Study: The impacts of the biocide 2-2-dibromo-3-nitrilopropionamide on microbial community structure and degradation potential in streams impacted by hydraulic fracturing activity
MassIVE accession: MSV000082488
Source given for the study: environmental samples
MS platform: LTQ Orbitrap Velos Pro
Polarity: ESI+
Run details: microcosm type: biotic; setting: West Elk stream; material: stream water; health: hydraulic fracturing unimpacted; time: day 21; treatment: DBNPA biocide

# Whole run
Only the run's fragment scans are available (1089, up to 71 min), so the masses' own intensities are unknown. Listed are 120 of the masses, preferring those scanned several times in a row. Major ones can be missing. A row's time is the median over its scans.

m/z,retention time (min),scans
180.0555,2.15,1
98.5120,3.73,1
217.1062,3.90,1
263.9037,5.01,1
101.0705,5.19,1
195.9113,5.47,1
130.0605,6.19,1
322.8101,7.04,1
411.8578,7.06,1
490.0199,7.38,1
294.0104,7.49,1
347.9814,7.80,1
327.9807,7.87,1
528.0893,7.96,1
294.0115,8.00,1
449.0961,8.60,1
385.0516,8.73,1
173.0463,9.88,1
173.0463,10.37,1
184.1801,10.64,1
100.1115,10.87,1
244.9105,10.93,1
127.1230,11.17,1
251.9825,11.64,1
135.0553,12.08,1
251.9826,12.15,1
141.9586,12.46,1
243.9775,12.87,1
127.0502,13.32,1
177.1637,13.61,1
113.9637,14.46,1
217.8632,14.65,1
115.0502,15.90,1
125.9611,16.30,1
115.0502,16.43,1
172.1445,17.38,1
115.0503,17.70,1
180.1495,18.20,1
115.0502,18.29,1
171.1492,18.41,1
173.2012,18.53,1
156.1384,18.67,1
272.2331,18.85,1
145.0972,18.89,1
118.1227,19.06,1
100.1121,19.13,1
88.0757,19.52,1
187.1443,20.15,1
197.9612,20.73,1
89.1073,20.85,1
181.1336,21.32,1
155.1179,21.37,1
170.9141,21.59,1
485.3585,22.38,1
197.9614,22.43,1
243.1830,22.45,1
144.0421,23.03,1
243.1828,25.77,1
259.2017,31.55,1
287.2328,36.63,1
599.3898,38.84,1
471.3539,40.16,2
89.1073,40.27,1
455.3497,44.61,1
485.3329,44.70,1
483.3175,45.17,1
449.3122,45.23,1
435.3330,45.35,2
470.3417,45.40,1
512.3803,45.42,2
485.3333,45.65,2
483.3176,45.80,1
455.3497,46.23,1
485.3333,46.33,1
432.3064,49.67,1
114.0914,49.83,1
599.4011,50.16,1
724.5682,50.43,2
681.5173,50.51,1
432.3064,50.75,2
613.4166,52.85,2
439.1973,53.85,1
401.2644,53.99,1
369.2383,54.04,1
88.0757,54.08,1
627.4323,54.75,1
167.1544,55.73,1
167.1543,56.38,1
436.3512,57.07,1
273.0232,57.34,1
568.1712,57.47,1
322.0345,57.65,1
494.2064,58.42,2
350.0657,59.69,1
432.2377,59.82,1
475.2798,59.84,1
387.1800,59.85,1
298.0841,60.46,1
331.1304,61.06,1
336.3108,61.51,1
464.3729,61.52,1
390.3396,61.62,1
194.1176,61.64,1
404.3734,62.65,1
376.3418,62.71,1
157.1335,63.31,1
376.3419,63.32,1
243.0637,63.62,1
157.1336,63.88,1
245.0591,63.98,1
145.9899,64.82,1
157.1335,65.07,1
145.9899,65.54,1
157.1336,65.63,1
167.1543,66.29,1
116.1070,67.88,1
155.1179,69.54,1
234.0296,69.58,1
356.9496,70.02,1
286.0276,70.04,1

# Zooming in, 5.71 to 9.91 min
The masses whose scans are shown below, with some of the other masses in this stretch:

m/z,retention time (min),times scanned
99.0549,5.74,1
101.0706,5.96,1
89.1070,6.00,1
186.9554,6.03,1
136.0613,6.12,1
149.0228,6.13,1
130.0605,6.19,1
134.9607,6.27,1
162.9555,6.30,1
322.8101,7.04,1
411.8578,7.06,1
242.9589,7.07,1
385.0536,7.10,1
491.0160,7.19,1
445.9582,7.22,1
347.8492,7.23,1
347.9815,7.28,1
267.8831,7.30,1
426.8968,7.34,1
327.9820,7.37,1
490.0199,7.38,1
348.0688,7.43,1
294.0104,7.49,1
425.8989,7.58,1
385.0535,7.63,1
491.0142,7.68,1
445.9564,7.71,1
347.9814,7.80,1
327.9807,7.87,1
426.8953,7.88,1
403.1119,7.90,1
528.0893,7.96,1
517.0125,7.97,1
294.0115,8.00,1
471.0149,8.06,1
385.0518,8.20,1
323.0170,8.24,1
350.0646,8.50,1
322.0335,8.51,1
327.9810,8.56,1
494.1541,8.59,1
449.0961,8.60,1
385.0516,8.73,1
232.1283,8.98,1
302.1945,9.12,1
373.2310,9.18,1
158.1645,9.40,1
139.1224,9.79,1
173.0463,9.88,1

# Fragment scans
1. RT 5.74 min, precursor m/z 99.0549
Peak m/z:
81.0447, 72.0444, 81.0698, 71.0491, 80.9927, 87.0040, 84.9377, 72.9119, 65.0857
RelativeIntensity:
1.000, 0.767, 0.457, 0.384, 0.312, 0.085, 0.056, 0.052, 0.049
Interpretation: Ion C4H7N2O+, likely [M+H]+ of C4H6N2O; structure open. (p = 0.99).
Peak formulas, by exact mass:
- 72.0444 C3H6NO+
- 81.0447 C4H5N2+
Possible structures for C4H6N2O [M+H]+ (probability):
- 1H-imidazol-5-ylmethanol, OCc1cnc[nH]1 0.11
- 4,5-dihydropyrimidin-5-ol, OC1C=NC=NC1 0.09
- N-(cyanomethyl)acetamide, CC(=O)NCC#N 0.03
- not listed 0.77

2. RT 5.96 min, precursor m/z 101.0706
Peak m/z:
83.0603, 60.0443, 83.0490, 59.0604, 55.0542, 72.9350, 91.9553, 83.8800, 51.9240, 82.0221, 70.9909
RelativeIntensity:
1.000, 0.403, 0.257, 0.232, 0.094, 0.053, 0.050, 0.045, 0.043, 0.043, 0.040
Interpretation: Tentative composition C4H9N2O+. (p = 0.87).
Peak formulas, by exact mass:
- 59.0604 C2H7N2+
- 60.0443 C2H6NO+
- 83.0603 C4H7N2+

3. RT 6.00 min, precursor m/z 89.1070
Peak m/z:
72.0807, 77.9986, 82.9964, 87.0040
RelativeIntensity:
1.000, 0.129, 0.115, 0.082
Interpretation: Ion C4H13N2+, likely [M+H]+ of C4H12N2; structure open. (p = 0.96). Class: Organonitrogen compounds.
Peak formulas, by exact mass:
- 72.0807 C4H10N+
Possible structures for C4H12N2 [M+H]+ (probability):
- N-Ethylethylenediamine, CCNCCN 0.10
- Putrescine, NCCCCN 0.10
- not listed 0.80

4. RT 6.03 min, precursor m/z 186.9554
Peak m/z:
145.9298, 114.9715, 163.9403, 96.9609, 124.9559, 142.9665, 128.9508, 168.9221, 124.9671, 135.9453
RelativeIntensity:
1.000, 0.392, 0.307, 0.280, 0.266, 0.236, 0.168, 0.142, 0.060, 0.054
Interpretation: Likely inorganic or metal-containing ion. (p = 0.80)

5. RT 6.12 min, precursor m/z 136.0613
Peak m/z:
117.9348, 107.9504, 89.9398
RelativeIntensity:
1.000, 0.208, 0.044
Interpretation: Tentative composition C5H6N5+. Some main peaks are unassigned, so the spectrum may be mixed.

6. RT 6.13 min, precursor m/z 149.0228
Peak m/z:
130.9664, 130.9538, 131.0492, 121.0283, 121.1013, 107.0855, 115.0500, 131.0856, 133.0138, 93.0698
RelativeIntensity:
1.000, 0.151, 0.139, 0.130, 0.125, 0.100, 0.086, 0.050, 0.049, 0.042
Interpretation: Precursor loses CO to 121.0283.

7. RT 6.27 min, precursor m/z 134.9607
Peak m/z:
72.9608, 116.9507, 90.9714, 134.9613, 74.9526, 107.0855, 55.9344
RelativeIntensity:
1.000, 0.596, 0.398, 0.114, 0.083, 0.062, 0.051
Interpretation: Likely inorganic or metal-containing ion. (p = 0.80)

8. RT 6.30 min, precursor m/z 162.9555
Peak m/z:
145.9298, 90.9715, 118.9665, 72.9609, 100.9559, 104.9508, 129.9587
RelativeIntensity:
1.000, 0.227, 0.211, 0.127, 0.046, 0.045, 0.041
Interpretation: Likely inorganic or metal-containing ion. (p = 0.80)

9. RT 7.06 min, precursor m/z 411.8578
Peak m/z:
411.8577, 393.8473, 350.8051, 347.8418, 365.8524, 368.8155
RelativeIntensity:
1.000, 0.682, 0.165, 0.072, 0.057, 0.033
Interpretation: Precursor loses H2O to 393.8473, CH2O2 + H2O to 347.8418.

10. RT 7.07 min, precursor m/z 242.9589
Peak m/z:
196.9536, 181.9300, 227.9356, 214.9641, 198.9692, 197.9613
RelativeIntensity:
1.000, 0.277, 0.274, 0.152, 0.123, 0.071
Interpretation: Tentative composition C9H7O2S3+. (p = 0.55).
Peak formulas, by exact mass:
- 196.9536 C8H5S3+
- 198.9692 C8H7S3+
- 214.9641 C8H7OS3+

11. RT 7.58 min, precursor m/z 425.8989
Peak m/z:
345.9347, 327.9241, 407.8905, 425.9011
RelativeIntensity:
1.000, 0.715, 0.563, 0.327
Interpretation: Likely inorganic or metal-containing ion. (p = 0.80)

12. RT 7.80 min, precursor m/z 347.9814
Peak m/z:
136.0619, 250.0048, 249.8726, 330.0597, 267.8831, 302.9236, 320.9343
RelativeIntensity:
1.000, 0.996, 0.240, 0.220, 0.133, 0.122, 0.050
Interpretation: Precursor loses C2H7N to 302.9236, H3PO4 to 250.0048.

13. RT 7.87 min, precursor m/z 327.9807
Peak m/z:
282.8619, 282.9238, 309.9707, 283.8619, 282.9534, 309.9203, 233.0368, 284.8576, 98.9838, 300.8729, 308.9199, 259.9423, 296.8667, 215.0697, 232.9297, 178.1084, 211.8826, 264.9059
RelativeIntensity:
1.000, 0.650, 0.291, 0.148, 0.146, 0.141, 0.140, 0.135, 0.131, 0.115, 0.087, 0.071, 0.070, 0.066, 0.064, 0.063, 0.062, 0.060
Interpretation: Likely inorganic or metal-containing ion. (p = 0.80)

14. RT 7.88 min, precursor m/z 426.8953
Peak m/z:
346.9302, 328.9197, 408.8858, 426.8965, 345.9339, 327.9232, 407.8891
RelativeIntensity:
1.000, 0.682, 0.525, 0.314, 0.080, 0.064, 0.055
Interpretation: Likely inorganic or metal-containing ion. (p = 0.80)

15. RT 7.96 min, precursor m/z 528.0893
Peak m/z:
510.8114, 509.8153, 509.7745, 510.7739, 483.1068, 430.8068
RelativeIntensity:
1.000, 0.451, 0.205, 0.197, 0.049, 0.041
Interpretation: Likely inorganic or metal-containing ion. (p = 0.80)

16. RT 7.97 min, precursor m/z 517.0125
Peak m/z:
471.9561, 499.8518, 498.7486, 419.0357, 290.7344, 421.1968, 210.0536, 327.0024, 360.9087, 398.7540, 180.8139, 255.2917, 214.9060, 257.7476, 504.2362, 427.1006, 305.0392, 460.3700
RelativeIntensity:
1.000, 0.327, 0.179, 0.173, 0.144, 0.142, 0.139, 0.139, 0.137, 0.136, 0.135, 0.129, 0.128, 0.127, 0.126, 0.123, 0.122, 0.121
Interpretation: Precursor loses C2H7N to 471.9561, H3PO4 to 419.0357.

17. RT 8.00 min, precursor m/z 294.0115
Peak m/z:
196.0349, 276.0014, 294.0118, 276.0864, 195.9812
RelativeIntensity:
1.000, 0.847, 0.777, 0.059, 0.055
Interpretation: Precursor loses H2O to 276.0014, H3PO4 to 196.0349. Tentative formulas, best first: C7H9N3O8P+ 0.13.

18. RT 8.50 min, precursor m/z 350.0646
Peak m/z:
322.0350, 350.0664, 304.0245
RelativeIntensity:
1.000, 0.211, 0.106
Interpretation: Precursor loses C2H4 to 322.0350, C2H6O to 304.0245. Tentative formulas, best first: C11H16N3O8S+ 0.27; C19H12NO6+ 0.19.

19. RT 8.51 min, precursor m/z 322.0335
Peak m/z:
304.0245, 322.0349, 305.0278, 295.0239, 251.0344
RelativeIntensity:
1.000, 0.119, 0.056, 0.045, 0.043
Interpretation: Precursor loses H2O to 304.0245. Tentative formulas, best first: C9H12N3O8S+ 0.53. Top candidate: [M+H]+ of C9H11N3O8S. If C9H12N3O8S+: fragment formulas: 304.0245 C9H10N3O7S+, 295.0239 C8H11N2O8S+, 251.0344 C7H11N2O6S+.

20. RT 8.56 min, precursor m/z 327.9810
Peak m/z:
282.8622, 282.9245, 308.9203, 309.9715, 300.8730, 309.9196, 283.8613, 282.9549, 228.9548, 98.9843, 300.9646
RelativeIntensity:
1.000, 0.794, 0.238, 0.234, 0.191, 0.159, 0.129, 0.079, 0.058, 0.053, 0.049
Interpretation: Likely inorganic or metal-containing ion. (p = 0.80)

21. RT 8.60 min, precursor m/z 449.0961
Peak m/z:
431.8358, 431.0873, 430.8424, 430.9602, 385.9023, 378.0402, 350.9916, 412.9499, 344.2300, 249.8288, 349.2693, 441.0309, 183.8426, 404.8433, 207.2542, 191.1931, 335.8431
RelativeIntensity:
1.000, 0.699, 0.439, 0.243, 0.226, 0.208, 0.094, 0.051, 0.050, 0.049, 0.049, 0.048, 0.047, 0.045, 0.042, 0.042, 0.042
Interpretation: Likely inorganic or metal-containing ion. (p = 0.80)

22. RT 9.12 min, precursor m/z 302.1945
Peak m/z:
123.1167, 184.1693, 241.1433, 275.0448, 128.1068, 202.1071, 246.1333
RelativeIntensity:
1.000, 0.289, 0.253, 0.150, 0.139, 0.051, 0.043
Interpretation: Ion C15H28NO5+, likely [M+H]+ of C15H27NO5; structure open. (p = 0.90). Class: Fatty Acyls.
Peak formulas, by exact mass:
- 123.1167 C9H15+
- 128.1068 C7H14NO+
- 184.1693 C11H22NO+
- 202.1071 C9H16NO4+
- 241.1433 C13H21O4+
- 246.1333 C11H20NO5+
Possible structures for C15H27NO5 [M+H]+ (probability):
- CC1(C)CC(OC(=O)CCC(=O)O)CC(C)(C)N1CCO 0.18
- CC1(C)CC(O)CC(C)(C)N1CCOC(=O)CCC(=O)O 0.08
- CCON1C(C)(C)CC(OC(=O)CCC(=O)O)CC1(C)C 0.04
- CC(O)N1C(C)(C)CC(OC(=O)CCC(=O)O)CC1(C)C 0.04
- not listed 0.66

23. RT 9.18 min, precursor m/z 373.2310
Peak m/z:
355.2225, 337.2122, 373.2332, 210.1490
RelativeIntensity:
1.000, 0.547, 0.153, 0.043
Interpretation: Ion C18H33N2O6+, likely [M+H]+ of C18H32N2O6; structure open. (p = 0.99).
Peak formulas, by exact mass:
- 210.1490 C12H20NO2+
- 337.2122 C18H29N2O4+
- 355.2225 C18H31N2O5+
- 373.2332 C18H33N2O6+ precursor
Possible structures for C18H32N2O6 [M+H]+ (probability):
- O=C(O)CCCCC(=O)NCCCCCCNC(=O)CCCCC(=O)O 0.23
- O=C(O)CCCCCNC(=O)CCCCCNC(=O)CCCCC(=O)O (in silico) 0.13
- not listed 0.64

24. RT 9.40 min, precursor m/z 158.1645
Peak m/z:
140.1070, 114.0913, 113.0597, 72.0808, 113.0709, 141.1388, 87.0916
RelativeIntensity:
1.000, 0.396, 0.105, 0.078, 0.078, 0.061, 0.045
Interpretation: Unknown.

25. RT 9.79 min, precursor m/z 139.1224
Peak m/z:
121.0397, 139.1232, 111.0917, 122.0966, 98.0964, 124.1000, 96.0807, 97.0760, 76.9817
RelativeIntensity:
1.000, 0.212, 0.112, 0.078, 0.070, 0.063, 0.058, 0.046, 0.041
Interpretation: Tentative composition C8H15N2+. This spectrum alone may not be enough to confirm it. Some main peaks are unassigned, so the spectrum may be mixed.

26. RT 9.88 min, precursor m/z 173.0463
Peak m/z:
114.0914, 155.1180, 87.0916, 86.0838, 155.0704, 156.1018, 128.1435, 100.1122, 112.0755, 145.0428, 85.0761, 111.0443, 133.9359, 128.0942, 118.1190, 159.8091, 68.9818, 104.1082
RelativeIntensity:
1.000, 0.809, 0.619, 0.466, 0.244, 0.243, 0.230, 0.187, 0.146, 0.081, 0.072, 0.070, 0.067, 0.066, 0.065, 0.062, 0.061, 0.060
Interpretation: No confident match or formula.

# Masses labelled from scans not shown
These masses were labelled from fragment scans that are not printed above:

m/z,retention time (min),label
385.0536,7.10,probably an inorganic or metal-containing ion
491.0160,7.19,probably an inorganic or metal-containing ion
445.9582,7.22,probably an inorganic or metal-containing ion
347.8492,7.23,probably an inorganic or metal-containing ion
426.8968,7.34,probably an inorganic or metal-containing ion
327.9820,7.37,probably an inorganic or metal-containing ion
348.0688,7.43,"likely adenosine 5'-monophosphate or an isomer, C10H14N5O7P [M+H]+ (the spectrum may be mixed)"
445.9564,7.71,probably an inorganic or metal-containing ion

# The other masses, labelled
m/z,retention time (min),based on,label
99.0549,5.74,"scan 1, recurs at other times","probably C4H6N2O [M+H]+ (perhaps background, or a peak's tail)"
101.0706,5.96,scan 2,tentatively C4H9N2O+
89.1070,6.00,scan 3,probably C4H12N2 [M+H]+
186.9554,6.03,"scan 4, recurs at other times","probably an inorganic or metal-containing ion (perhaps background, or a peak's tail)"
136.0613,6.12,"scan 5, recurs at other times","tentatively C5H6N5+ (the spectrum may be mixed) (perhaps background, or a peak's tail)"
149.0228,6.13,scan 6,unlabelled
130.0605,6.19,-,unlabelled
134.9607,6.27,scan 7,probably an inorganic or metal-containing ion
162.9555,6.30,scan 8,probably an inorganic or metal-containing ion
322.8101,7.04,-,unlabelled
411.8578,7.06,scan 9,unlabelled
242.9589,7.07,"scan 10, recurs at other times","tentatively C9H7O2S3+ (perhaps background, or a peak's tail)"
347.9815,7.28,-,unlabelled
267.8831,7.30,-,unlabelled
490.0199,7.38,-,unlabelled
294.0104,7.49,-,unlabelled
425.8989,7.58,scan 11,probably an inorganic or metal-containing ion
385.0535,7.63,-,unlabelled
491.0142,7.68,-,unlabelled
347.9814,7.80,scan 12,unlabelled
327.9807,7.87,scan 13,probably an inorganic or metal-containing ion
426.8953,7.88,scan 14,probably an inorganic or metal-containing ion
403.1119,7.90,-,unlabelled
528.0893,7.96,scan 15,probably an inorganic or metal-containing ion
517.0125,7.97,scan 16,unlabelled
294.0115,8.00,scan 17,unlabelled
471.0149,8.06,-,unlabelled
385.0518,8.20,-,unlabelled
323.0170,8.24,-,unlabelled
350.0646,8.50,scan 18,unlabelled
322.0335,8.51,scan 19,unlabelled
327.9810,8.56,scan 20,probably an inorganic or metal-containing ion
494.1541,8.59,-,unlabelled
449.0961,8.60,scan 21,probably an inorganic or metal-containing ion
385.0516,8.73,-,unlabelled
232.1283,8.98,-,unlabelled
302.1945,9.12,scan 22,probably C15H27NO5 [M+H]+
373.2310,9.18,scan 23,probably C18H32N2O6 [M+H]+
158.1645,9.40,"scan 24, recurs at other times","unlabelled (perhaps background, or a peak's tail)"
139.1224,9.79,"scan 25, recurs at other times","tentatively C8H15N2+ (the spectrum may be mixed) (perhaps background, or a peak's tail)"
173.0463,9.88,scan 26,unlabelled